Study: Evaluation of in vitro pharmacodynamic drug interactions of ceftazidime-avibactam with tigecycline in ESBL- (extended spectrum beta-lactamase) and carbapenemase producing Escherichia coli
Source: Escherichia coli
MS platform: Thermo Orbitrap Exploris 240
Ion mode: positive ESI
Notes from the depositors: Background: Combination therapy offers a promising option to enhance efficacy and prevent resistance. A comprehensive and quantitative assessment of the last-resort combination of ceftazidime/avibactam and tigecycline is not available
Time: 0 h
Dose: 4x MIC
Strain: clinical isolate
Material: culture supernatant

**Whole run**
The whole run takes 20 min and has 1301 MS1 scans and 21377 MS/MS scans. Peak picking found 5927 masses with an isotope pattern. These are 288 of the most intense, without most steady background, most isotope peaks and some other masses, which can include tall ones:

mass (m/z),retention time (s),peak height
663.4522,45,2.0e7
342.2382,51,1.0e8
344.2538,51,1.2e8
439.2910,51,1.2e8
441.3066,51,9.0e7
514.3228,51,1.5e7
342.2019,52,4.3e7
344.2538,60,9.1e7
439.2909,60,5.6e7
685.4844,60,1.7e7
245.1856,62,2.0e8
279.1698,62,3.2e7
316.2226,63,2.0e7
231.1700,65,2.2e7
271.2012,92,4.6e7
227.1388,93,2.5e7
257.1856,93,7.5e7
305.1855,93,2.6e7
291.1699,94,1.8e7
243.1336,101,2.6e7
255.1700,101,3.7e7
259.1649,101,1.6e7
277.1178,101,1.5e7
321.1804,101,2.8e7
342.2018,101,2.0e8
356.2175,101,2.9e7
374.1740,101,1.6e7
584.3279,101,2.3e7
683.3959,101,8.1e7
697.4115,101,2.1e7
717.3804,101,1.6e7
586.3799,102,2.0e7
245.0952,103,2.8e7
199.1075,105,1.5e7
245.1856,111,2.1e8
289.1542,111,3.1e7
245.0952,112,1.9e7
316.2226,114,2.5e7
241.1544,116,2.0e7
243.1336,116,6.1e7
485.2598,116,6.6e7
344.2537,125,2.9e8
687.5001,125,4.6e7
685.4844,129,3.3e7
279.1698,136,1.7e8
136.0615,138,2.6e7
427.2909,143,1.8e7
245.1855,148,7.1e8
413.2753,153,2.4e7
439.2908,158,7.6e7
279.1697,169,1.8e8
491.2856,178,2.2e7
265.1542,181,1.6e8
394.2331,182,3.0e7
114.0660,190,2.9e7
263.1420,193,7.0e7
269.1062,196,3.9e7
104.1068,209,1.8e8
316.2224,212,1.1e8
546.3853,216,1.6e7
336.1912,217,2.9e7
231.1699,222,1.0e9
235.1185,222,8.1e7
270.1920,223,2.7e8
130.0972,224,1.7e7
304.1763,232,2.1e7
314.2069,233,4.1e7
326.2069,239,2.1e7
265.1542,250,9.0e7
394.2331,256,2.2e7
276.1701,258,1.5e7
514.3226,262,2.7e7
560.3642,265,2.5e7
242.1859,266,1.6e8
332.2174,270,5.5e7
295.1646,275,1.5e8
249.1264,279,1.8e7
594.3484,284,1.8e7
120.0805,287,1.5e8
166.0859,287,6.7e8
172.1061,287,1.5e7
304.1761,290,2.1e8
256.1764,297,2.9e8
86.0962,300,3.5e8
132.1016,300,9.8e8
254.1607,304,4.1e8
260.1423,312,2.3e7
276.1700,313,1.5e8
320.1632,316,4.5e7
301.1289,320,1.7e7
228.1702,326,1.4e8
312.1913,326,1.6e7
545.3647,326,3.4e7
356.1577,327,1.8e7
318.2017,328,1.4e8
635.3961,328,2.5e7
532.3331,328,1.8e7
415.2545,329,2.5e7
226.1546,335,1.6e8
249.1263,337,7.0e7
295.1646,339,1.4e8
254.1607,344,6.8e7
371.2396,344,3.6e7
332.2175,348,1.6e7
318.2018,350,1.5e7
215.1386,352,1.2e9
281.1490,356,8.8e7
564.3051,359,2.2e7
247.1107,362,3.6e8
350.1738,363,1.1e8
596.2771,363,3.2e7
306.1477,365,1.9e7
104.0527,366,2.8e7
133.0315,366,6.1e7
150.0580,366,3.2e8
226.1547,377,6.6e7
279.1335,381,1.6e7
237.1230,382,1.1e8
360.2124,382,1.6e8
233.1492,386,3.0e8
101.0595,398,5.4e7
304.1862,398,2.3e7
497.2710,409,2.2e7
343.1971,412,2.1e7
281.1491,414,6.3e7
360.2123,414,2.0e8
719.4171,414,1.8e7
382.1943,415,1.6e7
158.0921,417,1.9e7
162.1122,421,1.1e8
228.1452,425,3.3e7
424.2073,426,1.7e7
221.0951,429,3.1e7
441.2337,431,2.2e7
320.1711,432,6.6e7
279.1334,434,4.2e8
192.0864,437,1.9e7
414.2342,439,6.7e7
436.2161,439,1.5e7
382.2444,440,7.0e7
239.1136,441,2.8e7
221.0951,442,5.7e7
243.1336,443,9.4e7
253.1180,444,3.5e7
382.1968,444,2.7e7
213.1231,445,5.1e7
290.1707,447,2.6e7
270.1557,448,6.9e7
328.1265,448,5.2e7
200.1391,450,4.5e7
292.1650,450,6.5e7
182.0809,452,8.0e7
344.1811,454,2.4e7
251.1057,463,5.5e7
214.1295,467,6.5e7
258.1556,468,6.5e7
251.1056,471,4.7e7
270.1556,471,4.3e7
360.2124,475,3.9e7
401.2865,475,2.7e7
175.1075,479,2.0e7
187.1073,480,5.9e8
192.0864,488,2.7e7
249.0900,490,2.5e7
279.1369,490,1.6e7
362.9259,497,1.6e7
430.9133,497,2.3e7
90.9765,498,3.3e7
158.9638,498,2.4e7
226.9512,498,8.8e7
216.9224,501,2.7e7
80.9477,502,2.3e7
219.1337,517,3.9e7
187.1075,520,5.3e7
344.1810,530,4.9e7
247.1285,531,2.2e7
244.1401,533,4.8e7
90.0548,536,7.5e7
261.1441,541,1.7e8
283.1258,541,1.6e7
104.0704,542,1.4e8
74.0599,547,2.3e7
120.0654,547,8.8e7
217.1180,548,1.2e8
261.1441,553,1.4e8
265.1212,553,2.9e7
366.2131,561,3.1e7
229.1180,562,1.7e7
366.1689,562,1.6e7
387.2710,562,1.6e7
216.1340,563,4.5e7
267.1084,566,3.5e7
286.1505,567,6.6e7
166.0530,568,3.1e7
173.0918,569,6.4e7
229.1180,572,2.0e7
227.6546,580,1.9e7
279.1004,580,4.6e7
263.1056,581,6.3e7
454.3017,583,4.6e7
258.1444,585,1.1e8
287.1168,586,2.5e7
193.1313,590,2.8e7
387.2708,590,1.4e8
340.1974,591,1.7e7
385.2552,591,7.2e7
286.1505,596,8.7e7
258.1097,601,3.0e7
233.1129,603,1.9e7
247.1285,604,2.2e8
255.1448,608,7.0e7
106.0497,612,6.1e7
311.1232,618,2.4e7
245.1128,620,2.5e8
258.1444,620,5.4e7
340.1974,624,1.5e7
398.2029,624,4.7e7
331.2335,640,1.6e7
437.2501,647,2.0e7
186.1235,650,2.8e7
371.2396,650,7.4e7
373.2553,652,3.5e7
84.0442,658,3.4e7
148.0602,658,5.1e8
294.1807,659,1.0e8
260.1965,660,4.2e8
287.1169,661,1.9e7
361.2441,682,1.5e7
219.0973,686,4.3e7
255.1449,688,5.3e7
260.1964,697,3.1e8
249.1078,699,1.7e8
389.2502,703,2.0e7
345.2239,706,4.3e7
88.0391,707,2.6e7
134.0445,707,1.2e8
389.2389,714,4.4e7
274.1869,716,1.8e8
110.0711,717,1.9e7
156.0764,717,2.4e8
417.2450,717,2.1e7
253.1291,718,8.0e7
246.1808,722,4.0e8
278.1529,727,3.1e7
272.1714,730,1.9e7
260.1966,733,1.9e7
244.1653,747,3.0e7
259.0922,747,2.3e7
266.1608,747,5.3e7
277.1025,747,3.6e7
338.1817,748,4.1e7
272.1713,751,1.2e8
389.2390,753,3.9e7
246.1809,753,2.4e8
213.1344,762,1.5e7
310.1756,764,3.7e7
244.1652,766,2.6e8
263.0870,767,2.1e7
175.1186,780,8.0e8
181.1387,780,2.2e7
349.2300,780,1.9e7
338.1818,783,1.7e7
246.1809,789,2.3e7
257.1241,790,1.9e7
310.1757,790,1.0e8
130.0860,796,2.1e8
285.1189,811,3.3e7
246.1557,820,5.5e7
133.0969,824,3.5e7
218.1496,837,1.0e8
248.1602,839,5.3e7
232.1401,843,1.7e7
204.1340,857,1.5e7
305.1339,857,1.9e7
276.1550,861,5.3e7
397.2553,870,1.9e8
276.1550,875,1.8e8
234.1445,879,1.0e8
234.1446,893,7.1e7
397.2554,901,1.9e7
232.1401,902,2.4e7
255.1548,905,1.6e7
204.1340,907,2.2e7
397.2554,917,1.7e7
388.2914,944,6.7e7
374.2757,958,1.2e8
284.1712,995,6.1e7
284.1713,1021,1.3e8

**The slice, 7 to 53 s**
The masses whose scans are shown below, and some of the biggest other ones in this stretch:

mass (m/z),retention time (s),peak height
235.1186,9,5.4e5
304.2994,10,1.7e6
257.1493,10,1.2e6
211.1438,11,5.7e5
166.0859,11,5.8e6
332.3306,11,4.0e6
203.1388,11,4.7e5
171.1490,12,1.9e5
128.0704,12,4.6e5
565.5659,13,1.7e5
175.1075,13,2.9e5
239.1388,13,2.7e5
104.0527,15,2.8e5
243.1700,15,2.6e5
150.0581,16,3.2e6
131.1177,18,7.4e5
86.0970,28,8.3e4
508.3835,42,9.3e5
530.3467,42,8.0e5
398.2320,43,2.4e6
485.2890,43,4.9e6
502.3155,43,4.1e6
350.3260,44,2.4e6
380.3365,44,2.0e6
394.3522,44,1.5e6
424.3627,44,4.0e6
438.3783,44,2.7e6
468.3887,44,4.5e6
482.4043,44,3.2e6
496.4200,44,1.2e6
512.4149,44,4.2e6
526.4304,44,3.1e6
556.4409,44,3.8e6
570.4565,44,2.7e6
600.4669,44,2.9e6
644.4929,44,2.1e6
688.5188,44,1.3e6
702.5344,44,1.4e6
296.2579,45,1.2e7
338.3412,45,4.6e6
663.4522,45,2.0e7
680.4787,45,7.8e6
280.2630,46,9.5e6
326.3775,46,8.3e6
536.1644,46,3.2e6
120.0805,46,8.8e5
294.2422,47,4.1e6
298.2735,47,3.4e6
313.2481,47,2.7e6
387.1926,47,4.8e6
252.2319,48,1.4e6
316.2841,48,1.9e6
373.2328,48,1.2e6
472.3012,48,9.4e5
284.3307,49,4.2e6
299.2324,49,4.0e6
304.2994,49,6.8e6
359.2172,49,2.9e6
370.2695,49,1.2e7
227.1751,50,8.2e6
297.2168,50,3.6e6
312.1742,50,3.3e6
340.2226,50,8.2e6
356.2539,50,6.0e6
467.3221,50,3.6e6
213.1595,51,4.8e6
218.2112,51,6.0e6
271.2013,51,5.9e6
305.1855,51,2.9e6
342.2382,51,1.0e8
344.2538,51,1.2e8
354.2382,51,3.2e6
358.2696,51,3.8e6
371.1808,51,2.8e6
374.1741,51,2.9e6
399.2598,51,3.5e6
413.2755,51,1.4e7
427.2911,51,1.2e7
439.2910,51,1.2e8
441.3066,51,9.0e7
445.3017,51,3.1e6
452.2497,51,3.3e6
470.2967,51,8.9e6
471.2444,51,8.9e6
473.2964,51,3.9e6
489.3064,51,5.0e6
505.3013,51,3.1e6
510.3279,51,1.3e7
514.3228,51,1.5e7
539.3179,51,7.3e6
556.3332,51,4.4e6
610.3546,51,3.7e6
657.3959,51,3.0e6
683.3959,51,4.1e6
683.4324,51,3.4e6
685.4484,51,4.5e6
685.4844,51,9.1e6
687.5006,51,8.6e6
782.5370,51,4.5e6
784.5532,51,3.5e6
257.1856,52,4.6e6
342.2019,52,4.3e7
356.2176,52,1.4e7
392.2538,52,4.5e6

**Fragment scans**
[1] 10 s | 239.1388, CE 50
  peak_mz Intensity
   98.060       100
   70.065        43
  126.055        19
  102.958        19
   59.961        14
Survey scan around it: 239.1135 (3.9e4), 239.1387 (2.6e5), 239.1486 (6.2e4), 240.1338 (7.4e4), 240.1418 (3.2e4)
Composition C12H19N2O3+; not identified further. Estimated probability 0.99.
Candidates for C12H18N2O3 [M+H]+, with the chance of each: O=C1CCCN1CC(=O)N1CC(O)(C2CC2)C1 13% | none of these 87%

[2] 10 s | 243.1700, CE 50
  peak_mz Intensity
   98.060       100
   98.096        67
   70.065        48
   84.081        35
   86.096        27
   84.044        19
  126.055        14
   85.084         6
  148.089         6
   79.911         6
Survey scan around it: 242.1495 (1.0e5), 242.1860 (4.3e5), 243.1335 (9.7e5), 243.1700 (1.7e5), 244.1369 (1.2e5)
Composition C12H23N2O3+; not identified further. Estimated probability 0.96.

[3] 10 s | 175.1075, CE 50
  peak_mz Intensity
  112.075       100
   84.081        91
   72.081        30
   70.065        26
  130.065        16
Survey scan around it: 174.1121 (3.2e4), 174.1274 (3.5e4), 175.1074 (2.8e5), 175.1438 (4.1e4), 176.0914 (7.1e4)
Composition C7H15N2O3+; not identified further. Estimated probability 0.99.
Candidates for C7H14N2O3 [M+H]+, with the chance of each: N-epsilon-Formyl-L-lysine, NC(CCCCNC=O)C(=O)O 14% | none of these 86%

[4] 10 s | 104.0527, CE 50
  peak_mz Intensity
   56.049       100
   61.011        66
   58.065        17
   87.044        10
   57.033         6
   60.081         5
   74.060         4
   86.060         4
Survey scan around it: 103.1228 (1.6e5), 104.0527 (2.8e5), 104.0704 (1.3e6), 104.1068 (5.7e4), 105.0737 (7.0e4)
Composition C4H10NS+; not identified further. May be an in-source fragment. Estimated probability 1.00.

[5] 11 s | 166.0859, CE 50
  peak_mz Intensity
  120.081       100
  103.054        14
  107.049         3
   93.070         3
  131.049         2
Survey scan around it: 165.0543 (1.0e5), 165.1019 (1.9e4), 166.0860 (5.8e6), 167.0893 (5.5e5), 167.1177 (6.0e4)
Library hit: Phenylalanine; C9H11NO2; [M+H]+; c1cccc(CC(N)C(=O)O)c1.

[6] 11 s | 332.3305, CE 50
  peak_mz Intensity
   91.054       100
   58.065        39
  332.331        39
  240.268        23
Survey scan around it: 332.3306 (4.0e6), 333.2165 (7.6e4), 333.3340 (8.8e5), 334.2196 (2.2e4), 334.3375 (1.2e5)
Benzyl-dimethyl-tetradecylammonium, CCCCCCCCCCCCCC[N+](C)(C)Cc1ccccc1 or a close isomer (C23H42N, [M]+). Estimated probability 0.97. Class: Benzene and substituted derivatives.

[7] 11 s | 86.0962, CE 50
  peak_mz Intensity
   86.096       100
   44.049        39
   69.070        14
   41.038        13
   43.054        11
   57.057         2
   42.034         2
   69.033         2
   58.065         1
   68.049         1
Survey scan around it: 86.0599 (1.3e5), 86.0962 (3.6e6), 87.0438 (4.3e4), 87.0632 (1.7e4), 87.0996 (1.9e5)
Composition C5H12N+; not identified further. May be an in-source fragment. Estimated probability 1.00.

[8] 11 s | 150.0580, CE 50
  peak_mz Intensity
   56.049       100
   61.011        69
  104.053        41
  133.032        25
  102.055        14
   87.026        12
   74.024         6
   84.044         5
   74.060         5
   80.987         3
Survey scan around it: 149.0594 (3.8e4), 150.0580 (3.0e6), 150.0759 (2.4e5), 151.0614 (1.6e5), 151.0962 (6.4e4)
C5H11NO2S, seen as [M+H]+. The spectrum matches Methionine, CSCCC(N)C(=O)O (MSI level 2). Class: Organic acids and derivatives / Carboxylic acids and derivatives.

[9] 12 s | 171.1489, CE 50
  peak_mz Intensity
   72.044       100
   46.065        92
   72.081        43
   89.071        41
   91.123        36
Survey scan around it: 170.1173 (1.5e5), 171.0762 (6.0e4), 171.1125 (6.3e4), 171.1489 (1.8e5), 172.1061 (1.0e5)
C9H19N2O+; most likely C9H18N2O as [M+H]+. No structure assigned. Estimated probability 0.94. Class: Organic carbonic acids and derivatives.

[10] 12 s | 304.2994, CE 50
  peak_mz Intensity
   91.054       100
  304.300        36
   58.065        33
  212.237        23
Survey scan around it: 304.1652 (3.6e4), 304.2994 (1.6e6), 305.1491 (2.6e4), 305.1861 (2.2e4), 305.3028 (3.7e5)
Benzododecinium, CCCCCCCCCCCC[N+](C)(C)Cc1ccccc1 or a close isomer (C21H38N, [M]+). Estimated probability 0.97. Class: Benzene and substituted derivatives.

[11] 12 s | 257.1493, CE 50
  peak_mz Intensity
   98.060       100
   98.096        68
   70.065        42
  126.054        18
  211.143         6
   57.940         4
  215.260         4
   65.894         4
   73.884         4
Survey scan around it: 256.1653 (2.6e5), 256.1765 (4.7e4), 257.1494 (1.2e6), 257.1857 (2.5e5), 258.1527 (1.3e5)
C12H21N2O4+; most likely C12H20N2O4 as [M+H]+. No structure assigned. Estimated probability 0.75. Class: Carboxylic acids and derivatives.
Candidates for C12H20N2O4 [M+H]+, with the chance of each: CCC(C)C(NC(=O)CN1CCCC1=O)C(=O)O 10% | CC(C)CC(NC(=O)C1CCCN1C=O)C(=O)O (in silico) 6% | CCC(C)C(NC(=O)C1CCCN1C=O)C(=O)O (in silico) 5% | CC(C)CC(NC(=O)CN1CCCC1=O)C(=O)O 3% | none of these 76%

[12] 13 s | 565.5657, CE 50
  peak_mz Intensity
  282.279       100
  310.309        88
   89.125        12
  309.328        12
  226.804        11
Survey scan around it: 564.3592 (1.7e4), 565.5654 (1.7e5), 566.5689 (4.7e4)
Composition C36H73N2O2+; not identified further. Estimated probability 0.93.
Candidates for C36H72N2O2 [M+H]+, with the chance of each: N-[2-(hexadecanoylamino)ethyl]octadecanamide, CCCCCCCCCCCCCCCCCC(=O)NCCNC(=O)CCCCCCCCCCCCCCC 37% | N-[4-(hexadecanoylamino)butyl]hexadecanamide, CCCCCCCCCCCCCCCC(=O)NCCCCNC(=O)CCCCCCCCCCCCCCC 7% | none of these 56%

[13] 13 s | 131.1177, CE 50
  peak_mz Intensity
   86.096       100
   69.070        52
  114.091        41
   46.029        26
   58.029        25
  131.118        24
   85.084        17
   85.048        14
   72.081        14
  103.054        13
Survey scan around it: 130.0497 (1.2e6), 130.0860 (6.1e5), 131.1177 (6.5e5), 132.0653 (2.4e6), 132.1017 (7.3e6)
C6H15N2O+; most likely C6H14N2O as [M+H]+. No structure assigned. Estimated probability 0.97. Class: Carboxylic acids and derivatives.
Candidates for C6H14N2O [M+H]+, with the chance of each: N-(5-aminopentyl)formamide, NCCCCCNC=O 45% | none of these 55%

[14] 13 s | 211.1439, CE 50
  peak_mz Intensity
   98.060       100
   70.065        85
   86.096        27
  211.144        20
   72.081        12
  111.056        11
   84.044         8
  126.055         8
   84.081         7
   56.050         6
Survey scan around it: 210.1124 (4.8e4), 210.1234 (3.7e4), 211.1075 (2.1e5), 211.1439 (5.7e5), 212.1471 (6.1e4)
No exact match. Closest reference: Pro-ile, CCC(C)C(NC(=O)C1CCCN1)C(=O)O ([M+H]+ 229.1547), shifted by -18.0106 (-H2O). 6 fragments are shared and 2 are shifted. That gives C11H19N2O2+. The formula is firmer than the structure.

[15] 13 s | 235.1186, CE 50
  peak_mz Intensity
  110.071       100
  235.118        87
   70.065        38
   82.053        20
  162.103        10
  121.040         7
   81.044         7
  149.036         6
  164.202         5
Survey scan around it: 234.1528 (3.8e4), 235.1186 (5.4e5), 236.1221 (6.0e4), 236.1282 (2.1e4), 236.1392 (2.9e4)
Neutral formula C11H14N4O2 ([M+H]+); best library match Cyclo(his-pro), SMILES O=C1NC(Cc2cnc[nH]2)C(=O)N2CCCC12. Class: Organic acids and derivatives > Carboxylic acids and derivatives.

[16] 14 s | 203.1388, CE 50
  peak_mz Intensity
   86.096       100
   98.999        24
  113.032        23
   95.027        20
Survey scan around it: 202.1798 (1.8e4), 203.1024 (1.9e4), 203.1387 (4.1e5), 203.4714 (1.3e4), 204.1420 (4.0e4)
Composition C9H19N2O3+; not identified further. Estimated probability 0.92. Class: Carboxylic acids and derivatives.
Candidates for C9H18N2O3 [M+H]+, with the chance of each: Leu-ala, CC(C)CC(N)C(=O)NC(C)C(=O)O 29% | Ala-Ile, CCC(C)C(NC(=O)C(C)N)C(=O)O 3% | none of these 68%

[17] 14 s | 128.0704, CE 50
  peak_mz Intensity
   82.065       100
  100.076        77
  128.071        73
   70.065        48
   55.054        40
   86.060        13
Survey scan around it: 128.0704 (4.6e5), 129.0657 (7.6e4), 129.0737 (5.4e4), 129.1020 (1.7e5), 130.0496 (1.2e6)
C6H10NO2+; most likely C6H9NO2 as [M+H]+. No structure assigned. Estimated probability 0.82.

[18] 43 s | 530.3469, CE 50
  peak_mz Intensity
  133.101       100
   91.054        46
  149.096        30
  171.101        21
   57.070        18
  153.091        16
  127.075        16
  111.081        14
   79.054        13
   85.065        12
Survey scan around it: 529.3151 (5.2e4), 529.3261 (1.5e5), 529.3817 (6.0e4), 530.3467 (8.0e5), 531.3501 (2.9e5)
Composition C31H48NO6+; not identified further. Estimated probability 0.97. Class: Benzene and substituted derivatives.

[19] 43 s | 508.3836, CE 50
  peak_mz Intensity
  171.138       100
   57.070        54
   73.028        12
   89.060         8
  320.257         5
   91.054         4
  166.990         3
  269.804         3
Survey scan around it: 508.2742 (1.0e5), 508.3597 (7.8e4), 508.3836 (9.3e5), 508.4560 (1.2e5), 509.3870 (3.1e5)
C26H54NO8+; most likely C26H50O8 as [M+NH4]+. No structure assigned. Estimated probability 0.98.
Candidates for C26H50O8 [M+NH4]+, with the chance of each: CCCCC(CC)C(=O)OCCOCCOCCOCCOCCOC(=O)C(CC)CCCC 46% | CCCCCCCC(=O)OCCOCCOCCOCCOCCOC(=O)C(CC)CCCC 3% | none of these 51%

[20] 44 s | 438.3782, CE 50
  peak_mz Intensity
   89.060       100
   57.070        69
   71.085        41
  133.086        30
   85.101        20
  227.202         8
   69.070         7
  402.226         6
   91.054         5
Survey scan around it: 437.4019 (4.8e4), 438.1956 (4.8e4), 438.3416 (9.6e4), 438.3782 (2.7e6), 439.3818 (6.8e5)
C23H52NO6+; most likely C23H48O6 as [M+NH4]+. No structure assigned. Estimated probability 0.95. Class: Organooxygen compounds.
Candidates for C23H48O6 [M+NH4]+, with the chance of each: 2-[2-[2-[2-(2-tridecoxyethoxy)ethoxy]ethoxy]ethoxy]ethanol, CCCCCCCCCCCCCOCCOCCOCCOCCOCCO 28% | none of these 72%

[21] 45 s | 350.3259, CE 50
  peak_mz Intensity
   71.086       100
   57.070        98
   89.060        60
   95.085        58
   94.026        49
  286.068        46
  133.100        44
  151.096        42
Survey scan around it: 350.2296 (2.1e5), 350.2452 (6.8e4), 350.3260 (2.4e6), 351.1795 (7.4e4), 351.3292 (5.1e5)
C19H44NO4+; most likely C19H40O4 as [M+NH4]+. No structure assigned. Estimated probability 0.91. Class: Organooxygen compounds.
Candidates for C19H40O4 [M+NH4]+, with the chance of each: 2-[2-(2-tridecoxyethoxy)ethoxy]ethanol, CCCCCCCCCCCCCOCCOCCOCCO 46% | 2-[2-[2-(11-methyldodecoxy)ethoxy]ethoxy]ethanol, CC(C)CCCCCCCCCCOCCOCCOCCO 7% | none of these 47%

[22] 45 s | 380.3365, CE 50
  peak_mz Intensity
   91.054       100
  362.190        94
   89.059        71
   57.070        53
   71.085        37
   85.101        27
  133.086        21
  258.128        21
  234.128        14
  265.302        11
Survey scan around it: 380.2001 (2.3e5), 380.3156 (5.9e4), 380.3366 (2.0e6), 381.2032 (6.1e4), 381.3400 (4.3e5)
Likely 3,6,9,12-Tetraoxatetracosan-1-ol, CCCCCCCCCCCCOCCOCCOCCOCCO or a close isomer (C20H42O5, [M+NH4]+). Estimated probability 0.75. Class: Organooxygen compounds.
Candidates for C20H42O5 [M+NH4]+, with the chance of each: 3,6,9,12-Tetraoxatetracosan-1-ol, CCCCCCCCCCCCOCCOCCOCCOCCO 32% | 2-[2-[2-[2-(3-methylundecoxy)ethoxy]ethoxy]ethoxy]ethanol, CCCCCCCCC(C)CCOCCOCCOCCOCCO 4% | 2-[2-[2-[2-(5-methylundecoxy)ethoxy]ethoxy]ethoxy]ethanol, CCCCCCC(C)CCCCOCCOCCOCCOCCO 3% | none of these 61%

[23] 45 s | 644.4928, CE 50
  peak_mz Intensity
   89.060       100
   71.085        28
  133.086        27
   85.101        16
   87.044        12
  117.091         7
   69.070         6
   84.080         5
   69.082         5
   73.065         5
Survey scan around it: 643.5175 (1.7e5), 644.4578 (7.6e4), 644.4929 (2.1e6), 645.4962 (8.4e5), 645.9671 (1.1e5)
[M+NH4]+ of C32H66O11; a weak lead is CCCCCCCCCCCCOCCOCCOCCOCCOCCOCCOCCOCCOCCOCCO or something close to it. Estimated probability 0.51. Class: Organooxygen compounds.

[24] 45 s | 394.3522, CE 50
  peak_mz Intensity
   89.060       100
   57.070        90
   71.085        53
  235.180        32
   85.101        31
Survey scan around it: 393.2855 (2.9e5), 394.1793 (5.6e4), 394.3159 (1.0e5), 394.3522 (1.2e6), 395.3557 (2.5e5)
Likely 2-[2-[2-(2-tridecoxyethoxy)ethoxy]ethoxy]ethanol, CCCCCCCCCCCCCOCCOCCOCCOCCO or a close isomer (C21H44O5, [M+NH4]+). Estimated probability 0.71. Class: Organooxygen compounds.

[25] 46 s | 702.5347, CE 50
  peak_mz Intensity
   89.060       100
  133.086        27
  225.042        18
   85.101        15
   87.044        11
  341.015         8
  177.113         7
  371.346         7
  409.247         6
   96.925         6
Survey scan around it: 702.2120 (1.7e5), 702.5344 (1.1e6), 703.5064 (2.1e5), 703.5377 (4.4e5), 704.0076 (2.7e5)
Reads as siloxane background ion. A better scan would help confirm this. Estimated probability 0.93.

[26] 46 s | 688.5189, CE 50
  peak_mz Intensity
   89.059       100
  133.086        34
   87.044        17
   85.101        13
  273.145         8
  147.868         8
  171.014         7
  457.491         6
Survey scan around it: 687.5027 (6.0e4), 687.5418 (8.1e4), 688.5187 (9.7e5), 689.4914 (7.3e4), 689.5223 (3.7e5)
C34H74NO12+; most likely C34H70O12 as [M+NH4]+. No structure assigned. Estimated probability 0.84. Class: Organooxygen compounds.
Candidates for C34H70O12 [M+NH4]+, with the chance of each: CCCCCCCCCCCCOCCOCCOCCOCCOCCOCCOCCOCCOCCOCCOCCO 36% | CCCCCCCCCCC(C)OCCOCCOCCOCCOCCOCCOCCOCCOCCOCCOCCO (in silico) 4% | none of these 60%

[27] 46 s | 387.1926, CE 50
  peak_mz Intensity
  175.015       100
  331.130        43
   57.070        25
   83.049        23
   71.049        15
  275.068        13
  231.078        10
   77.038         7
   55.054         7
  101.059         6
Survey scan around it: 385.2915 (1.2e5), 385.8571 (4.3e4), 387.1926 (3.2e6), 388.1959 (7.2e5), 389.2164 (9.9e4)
Mass differences fit C4H8 to 331.130. Tentative composition C21H27N2O5+.

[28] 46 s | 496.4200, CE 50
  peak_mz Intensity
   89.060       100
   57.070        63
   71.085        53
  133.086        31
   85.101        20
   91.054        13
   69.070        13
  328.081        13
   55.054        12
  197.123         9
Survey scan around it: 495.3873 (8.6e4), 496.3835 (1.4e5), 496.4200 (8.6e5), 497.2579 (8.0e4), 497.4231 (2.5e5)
[M+NH4]+ of C26H54O7; a weak lead is 3,6,9,12,15,18-Hexaoxadotriacontan-1-ol, CCCCCCCCCCCCCCOCCOCCOCCOCCOCCOCCO or something close to it. Estimated probability 0.55. Class: Organooxygen compounds.

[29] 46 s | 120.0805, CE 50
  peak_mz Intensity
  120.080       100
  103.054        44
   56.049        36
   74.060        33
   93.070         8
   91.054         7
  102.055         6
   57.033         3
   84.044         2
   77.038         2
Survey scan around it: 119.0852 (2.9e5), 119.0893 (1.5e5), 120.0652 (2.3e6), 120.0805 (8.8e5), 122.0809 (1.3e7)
Composition C8H10N+; not identified further. May be an in-source fragment. Estimated probability 1.00.

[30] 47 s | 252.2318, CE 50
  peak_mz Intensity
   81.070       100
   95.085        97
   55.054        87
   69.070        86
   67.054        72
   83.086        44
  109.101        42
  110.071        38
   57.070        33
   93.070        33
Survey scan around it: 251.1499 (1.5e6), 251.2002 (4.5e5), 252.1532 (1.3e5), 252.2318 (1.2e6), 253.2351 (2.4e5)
Tentatively the lipid FA 16:2 amide (C16H29NO, [M+H]+). Estimated probability 0.52.

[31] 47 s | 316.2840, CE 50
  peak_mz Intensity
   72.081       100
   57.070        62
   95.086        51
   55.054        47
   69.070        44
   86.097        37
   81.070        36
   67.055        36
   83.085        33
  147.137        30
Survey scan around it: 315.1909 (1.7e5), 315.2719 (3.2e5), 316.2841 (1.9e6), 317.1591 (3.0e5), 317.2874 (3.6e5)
Composition C18H38NO3+; not identified further. Estimated probability 0.99.

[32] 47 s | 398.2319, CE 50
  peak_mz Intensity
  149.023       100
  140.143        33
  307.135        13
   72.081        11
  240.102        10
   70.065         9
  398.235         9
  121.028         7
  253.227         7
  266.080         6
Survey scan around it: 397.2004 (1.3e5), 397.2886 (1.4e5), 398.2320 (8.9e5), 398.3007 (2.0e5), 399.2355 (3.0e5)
[M+H]+ of C24H31NO4. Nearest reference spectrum Diethylamino hydroxybenzoyl hexyl benzoate, CCCCCCOC(=O)c1ccccc1C(=O)c1ccc(N(CC)CC)cc1O; the fit is partial, so an isomer is as likely. Class: Benzene and substituted derivatives.

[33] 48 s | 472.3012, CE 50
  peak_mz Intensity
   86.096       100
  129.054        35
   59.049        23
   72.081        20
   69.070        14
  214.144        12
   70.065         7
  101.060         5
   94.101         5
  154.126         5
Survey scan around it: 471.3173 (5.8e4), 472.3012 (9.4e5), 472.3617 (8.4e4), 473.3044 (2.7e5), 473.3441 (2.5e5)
Composition C23H42N3O7+; not identified further. Estimated probability 0.92. Class: Carboxylic acids and derivatives. Another ion of the same compound would help confirm this.

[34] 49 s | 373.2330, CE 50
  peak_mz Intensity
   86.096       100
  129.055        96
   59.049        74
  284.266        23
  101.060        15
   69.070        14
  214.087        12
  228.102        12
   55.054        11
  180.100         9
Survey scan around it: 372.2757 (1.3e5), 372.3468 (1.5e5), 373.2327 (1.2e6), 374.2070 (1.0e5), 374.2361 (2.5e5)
C18H33N2O6+; most likely C18H32N2O6 as [M+H]+. No structure assigned. Estimated probability 0.83. Class: Carboxylic acids and derivatives.

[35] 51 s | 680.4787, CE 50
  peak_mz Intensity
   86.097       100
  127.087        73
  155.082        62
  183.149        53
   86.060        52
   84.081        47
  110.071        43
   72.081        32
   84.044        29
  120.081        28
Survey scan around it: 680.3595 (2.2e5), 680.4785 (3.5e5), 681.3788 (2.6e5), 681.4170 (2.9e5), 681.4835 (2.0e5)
Tentative composition C42H67NO4P+. A better scan would help confirm this.

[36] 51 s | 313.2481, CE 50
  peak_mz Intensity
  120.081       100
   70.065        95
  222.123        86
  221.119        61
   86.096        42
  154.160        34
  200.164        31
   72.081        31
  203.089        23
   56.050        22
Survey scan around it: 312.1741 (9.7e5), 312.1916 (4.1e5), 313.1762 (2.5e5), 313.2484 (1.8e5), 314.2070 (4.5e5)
Tentative composition C17H33N2O3+. Estimated probability 0.74. The spectrum may be mixed.

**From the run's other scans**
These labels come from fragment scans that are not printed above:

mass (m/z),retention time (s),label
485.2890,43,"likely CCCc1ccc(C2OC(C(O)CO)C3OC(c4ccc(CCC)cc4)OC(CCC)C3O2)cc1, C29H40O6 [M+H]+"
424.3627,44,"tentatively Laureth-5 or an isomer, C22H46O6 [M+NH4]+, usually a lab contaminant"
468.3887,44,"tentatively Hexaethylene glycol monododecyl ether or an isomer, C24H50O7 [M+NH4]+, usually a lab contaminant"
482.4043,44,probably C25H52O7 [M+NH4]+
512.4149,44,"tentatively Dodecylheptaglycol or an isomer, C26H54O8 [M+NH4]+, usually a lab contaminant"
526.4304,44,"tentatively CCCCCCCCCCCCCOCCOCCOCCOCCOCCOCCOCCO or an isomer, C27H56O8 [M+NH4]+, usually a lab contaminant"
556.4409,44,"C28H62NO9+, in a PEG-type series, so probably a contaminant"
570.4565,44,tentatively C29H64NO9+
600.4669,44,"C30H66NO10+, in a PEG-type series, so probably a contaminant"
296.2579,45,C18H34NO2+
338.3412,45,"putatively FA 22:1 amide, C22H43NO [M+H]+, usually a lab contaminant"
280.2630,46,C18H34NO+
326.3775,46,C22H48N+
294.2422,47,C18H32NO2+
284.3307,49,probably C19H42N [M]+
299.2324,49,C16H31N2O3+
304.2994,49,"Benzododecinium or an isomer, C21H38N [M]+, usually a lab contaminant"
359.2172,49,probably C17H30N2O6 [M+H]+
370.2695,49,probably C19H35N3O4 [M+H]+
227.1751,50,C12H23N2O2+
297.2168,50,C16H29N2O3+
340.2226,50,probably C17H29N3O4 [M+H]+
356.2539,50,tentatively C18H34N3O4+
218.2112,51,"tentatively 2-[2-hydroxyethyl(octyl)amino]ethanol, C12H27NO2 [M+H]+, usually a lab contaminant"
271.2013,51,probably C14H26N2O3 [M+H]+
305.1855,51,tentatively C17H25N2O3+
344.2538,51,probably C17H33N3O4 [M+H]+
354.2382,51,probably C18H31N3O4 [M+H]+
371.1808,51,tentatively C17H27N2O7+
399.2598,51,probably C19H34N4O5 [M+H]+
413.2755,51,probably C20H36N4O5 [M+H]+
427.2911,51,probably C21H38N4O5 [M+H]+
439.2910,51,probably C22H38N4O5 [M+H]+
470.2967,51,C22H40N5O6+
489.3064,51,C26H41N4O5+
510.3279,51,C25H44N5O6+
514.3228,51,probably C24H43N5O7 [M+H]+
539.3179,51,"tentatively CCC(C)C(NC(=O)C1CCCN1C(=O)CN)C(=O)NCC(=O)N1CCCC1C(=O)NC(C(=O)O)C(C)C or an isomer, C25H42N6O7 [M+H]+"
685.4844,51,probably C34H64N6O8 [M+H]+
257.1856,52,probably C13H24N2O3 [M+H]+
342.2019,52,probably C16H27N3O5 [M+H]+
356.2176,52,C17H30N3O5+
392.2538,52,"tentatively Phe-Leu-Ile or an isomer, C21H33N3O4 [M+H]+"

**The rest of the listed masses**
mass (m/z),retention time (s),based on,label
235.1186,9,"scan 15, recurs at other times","putatively Cyclo(his-pro), C11H14N4O2 [M+H]+ (perhaps background, or a peak's tail)"
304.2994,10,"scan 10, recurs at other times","Benzododecinium or an isomer, C21H38N [M]+, usually a lab contaminant (perhaps background, or a peak's tail)"
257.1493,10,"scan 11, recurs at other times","probably C12H20N2O4 [M+H]+ (perhaps background, or a peak's tail)"
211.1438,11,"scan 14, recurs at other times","C11H19N2O2+ (perhaps background, or a peak's tail)"
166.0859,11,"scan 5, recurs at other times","putatively Phenylalanine, C9H11NO2 [M+H]+ (perhaps background, or a peak's tail)"
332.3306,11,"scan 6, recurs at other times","Benzyl-dimethyl-tetradecylammonium or an isomer, C23H42N [M]+, usually a lab contaminant (perhaps background, or a peak's tail)"
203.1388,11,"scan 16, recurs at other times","C9H19N2O3+ (perhaps background, or a peak's tail)"
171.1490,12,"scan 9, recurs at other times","probably C9H18N2O [M+H]+ (perhaps background, or a peak's tail)"
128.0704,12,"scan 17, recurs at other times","probably C6H9NO2 [M+H]+ (perhaps background, or a peak's tail)"
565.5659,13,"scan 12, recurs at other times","C36H73N2O2+ (perhaps background, or a peak's tail)"
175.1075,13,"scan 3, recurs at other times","C7H15N2O3+ (perhaps background, or a peak's tail)"
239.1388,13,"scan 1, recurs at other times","C12H19N2O3+ (perhaps background, or a peak's tail)"
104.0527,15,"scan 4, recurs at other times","C4H10NS+ (perhaps background, or a peak's tail)"
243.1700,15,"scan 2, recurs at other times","C12H23N2O3+ (perhaps background, or a peak's tail)"
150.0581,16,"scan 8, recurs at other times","putatively Methionine, C5H11NO2S [M+H]+ (perhaps background, or a peak's tail)"
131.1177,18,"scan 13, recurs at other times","probably C6H14N2O [M+H]+ (perhaps background, or a peak's tail)"
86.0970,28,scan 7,C5H12N+
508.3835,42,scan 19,probably C26H50O8 [M+NH4]+
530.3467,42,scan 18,C31H48NO6+
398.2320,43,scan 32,"tentatively Diethylamino hydroxybenzoyl hexyl benzoate or an isomer, C24H31NO4 [M+H]+"
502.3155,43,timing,probably [M+NH4]+ of the molecule that gives 485.2890 (C29H40O6)
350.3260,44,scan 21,probably C19H40O4 [M+NH4]+
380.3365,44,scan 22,"likely 3,6,9,12-Tetraoxatetracosan-1-ol or an isomer, C20H42O5 [M+NH4]+, usually a lab contaminant"
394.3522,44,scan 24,"likely 2-[2-[2-(2-tridecoxyethoxy)ethoxy]ethoxy]ethanol or an isomer, C21H44O5 [M+NH4]+, usually a lab contaminant"
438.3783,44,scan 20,probably C23H48O6 [M+NH4]+
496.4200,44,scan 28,"tentatively 3,6,9,12,15,18-Hexaoxadotriacontan-1-ol or an isomer, C26H54O7 [M+NH4]+, usually a lab contaminant"
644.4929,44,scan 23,"tentatively CCCCCCCCCCCCOCCOCCOCCOCCOCCOCCOCCOCCOCCOCCO or an isomer, C32H66O11 [M+NH4]+, usually a lab contaminant"
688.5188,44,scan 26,probably C34H70O12 [M+NH4]+
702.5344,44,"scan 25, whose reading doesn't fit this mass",not assigned
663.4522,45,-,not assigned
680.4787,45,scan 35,tentatively C42H67NO4P+
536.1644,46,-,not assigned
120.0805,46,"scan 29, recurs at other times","C8H10N+ (perhaps background, or a peak's tail)"
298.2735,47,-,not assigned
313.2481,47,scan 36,tentatively C17H33N2O3+ (the spectrum may be mixed)
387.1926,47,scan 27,tentatively C21H27N2O5+
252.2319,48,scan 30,"tentatively FA 16:2 amide, C16H29NO [M+H]+"
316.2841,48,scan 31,C18H38NO3+
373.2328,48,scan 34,probably C18H32N2O6 [M+H]+
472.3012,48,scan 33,probably C23H42N3O7+
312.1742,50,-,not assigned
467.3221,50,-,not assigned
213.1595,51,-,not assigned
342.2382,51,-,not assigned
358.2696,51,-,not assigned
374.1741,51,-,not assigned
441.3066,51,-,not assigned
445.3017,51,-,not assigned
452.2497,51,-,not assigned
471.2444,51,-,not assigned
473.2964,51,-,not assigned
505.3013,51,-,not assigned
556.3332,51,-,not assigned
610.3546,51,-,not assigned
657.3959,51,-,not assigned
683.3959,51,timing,probably [2M+H]+ of the molecule that gives 342.2019 (C16H27N3O5)
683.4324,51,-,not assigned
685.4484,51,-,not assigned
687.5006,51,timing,probably [2M+H]+ of the molecule that gives 344.2538 (C17H33N3O4)
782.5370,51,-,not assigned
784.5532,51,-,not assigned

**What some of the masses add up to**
- At 43 s, 2 masses probably come from one molecule, likely CCCc1ccc(C2OC(C(O)CO)C3OC(c4ccc(CCC)cc4)OC(CCC)C3O2)cc1 (C29H40O6): 485.2890 [M+H]+ and 502.3155 [M+NH4]+.
- At 51 s, 2 masses probably come from one molecule, C17H33N3O4: 344.2538 [M+H]+ and 687.5006 [2M+H]+.
- At 52 s, 2 masses probably come from one molecule, C16H27N3O5: 342.2019 [M+H]+ and 683.3959 [2M+H]+.